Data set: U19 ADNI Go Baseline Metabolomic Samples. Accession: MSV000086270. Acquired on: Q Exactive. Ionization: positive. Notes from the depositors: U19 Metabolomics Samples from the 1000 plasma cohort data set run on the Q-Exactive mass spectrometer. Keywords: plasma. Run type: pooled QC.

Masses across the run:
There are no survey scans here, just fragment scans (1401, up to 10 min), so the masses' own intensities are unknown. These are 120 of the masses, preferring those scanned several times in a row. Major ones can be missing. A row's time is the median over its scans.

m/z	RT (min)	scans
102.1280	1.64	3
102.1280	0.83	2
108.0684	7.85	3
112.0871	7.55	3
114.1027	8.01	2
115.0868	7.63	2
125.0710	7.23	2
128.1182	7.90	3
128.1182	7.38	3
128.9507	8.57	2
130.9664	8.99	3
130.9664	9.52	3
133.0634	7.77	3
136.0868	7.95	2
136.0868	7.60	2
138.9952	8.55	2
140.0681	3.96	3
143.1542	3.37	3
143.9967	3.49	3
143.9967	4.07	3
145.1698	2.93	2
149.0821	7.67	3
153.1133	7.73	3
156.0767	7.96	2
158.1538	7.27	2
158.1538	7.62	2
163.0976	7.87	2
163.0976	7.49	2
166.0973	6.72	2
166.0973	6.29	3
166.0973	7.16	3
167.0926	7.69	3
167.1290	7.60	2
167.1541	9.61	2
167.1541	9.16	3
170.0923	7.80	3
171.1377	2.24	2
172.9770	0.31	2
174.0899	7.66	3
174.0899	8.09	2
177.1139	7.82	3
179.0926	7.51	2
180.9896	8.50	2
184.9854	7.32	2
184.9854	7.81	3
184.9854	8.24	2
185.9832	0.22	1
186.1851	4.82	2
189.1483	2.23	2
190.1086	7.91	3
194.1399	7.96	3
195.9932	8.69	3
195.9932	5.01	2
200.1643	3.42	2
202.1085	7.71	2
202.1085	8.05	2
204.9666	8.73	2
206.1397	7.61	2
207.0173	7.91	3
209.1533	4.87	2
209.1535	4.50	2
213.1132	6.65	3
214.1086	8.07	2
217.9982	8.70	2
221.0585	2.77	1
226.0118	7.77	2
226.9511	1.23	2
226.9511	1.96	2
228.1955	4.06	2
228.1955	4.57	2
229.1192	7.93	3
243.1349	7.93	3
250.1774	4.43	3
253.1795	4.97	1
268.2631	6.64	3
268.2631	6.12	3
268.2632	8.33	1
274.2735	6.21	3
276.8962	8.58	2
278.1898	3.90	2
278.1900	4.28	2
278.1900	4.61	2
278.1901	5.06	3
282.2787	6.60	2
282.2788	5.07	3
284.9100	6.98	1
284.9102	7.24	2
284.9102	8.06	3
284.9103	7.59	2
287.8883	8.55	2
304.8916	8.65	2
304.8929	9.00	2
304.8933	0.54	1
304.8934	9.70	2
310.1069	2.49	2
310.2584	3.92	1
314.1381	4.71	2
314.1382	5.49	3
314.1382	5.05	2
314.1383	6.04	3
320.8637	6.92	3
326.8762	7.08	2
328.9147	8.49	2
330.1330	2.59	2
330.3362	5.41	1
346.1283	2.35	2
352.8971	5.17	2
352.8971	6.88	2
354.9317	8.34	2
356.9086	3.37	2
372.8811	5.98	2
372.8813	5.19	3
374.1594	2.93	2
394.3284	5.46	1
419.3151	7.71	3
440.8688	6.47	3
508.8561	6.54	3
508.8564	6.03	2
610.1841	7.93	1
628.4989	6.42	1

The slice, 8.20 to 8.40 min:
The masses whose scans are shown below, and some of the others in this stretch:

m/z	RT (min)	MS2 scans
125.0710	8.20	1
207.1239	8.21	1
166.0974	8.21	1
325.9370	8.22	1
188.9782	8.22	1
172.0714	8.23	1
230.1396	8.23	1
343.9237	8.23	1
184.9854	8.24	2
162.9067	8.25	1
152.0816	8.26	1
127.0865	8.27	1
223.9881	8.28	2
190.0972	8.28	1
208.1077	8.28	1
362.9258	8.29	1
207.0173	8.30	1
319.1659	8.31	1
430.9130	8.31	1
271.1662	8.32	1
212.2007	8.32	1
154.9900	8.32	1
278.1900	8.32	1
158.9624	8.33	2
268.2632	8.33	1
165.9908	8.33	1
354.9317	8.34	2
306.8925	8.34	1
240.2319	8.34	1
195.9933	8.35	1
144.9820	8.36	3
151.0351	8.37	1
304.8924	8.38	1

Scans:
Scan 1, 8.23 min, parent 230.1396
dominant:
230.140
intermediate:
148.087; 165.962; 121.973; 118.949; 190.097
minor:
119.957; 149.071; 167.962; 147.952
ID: Ion formula C12H16N5+; adduct and structure open. This scan alone may not settle the call.

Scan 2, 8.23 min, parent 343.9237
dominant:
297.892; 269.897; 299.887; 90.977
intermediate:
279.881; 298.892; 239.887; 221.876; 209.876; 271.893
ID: Reads as inorganic or metal-containing ion.

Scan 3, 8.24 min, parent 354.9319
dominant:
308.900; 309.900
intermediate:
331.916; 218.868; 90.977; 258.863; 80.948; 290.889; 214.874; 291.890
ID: Reads as inorganic or metal-containing ion.

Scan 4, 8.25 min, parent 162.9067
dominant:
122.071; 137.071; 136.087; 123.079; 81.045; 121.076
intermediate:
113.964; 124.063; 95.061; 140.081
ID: Reads as inorganic or metal-containing ion. This scan alone may not settle the call.

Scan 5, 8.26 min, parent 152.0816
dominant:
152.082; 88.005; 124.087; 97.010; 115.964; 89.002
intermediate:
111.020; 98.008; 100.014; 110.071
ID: Neutral losses: CO to 124.087, C2H2O to 110.071. Ion formula C7H10N3O+; adduct and structure open.

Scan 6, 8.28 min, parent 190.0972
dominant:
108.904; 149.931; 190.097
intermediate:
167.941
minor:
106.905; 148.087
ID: Reads as inorganic or metal-containing ion. This scan alone may not settle the call.

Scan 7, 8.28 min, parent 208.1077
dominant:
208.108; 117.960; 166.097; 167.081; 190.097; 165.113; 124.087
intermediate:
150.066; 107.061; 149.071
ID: Neutral losses: H2O to 190.097, C2H2O to 166.097. Ion formula C10H14N3O2+; adduct and structure open.

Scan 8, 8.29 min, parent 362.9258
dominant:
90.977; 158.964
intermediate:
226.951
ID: Reads as salt cluster ion.

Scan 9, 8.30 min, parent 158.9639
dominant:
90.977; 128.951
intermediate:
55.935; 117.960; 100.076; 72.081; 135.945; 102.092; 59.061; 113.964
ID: Reads as salt cluster ion.

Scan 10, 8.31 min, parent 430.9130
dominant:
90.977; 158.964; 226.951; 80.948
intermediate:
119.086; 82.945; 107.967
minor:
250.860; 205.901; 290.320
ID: Reads as salt cluster ion.

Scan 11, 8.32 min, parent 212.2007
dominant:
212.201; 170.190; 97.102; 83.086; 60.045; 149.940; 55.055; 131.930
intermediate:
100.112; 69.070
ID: Neutral losses: C2H2O to 170.190. Assigned product ions: 170.190 C11H24N+, 97.102 C7H13+, 83.086 C6H11+, 60.045 C2H6NO+. C13H26NO+; most likely C13H25NO as [M+H]+. No structure assigned.

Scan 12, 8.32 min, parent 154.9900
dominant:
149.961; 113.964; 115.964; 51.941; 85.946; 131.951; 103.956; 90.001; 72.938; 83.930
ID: Reads as inorganic or metal-containing ion.

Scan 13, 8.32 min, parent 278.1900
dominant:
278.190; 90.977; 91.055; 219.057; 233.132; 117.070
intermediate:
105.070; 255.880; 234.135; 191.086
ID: Neutral losses: C2H7N to 233.132. Fragments: 233.132 C18H17+, 117.070 C9H9+, 91.055 C7H7+. Ion formula C20H24N+; adduct and structure open.

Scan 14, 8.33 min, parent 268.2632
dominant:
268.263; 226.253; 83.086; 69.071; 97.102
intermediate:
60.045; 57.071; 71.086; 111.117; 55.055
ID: Neutral losses: C2H2O to 226.253. Ion formula probably C17H34NO+.

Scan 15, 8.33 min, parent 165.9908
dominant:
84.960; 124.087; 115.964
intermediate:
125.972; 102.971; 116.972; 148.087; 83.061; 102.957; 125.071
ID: Reads as inorganic or metal-containing ion. This scan alone may not settle the call.

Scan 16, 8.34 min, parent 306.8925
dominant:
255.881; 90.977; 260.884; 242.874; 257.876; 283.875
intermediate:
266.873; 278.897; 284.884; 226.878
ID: Reads as inorganic or metal-containing ion.

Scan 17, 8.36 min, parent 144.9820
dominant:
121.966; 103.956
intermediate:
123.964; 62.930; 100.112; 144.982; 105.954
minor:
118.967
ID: Reads as inorganic or metal-containing ion.

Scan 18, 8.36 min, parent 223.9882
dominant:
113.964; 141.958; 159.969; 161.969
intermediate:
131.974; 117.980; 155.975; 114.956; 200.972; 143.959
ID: Reads as inorganic or metal-containing ion.

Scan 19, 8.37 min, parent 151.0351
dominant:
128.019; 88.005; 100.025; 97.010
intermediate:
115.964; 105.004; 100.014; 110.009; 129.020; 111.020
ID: Likely magnesium adduct ion: MgC5H7N2O2+. This scan alone may not settle the call.

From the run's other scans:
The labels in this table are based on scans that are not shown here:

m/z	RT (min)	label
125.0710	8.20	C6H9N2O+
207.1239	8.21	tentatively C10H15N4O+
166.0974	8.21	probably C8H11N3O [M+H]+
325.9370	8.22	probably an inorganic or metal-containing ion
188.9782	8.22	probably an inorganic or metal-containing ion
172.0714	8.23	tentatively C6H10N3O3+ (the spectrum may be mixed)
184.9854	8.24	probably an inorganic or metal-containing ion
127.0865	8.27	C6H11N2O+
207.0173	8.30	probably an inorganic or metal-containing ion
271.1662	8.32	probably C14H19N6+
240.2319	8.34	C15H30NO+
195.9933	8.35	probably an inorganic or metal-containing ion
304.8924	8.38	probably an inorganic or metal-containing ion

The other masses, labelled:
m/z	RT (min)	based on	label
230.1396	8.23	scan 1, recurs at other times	probably C12H16N5+ (perhaps background, or a peak's tail)
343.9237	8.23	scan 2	probably an inorganic or metal-containing ion
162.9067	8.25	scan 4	probably an inorganic or metal-containing ion
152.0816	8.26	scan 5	probably C7H10N3O+
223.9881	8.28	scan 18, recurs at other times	probably an inorganic or metal-containing ion (perhaps background, or a peak's tail)
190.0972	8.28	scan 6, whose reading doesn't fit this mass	no label
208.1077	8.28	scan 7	C10H14N3O2+
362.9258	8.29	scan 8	probably a salt cluster ion
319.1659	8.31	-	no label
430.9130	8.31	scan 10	probably a salt cluster ion
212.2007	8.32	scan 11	probably C13H25NO [M+H]+
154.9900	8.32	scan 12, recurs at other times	probably an inorganic or metal-containing ion (perhaps background, or a peak's tail)
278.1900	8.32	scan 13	probably C20H24N+
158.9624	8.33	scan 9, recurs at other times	probably a salt cluster ion (perhaps background, or a peak's tail)
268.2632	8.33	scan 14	tentatively C17H34NO+
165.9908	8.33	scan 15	probably an inorganic or metal-containing ion
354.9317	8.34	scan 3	probably an inorganic or metal-containing ion
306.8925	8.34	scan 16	probably an inorganic or metal-containing ion
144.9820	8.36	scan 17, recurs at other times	probably an inorganic or metal-containing ion (perhaps background, or a peak's tail)
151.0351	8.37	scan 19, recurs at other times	probably a magnesium adduct ion (perhaps background, or a peak's tail)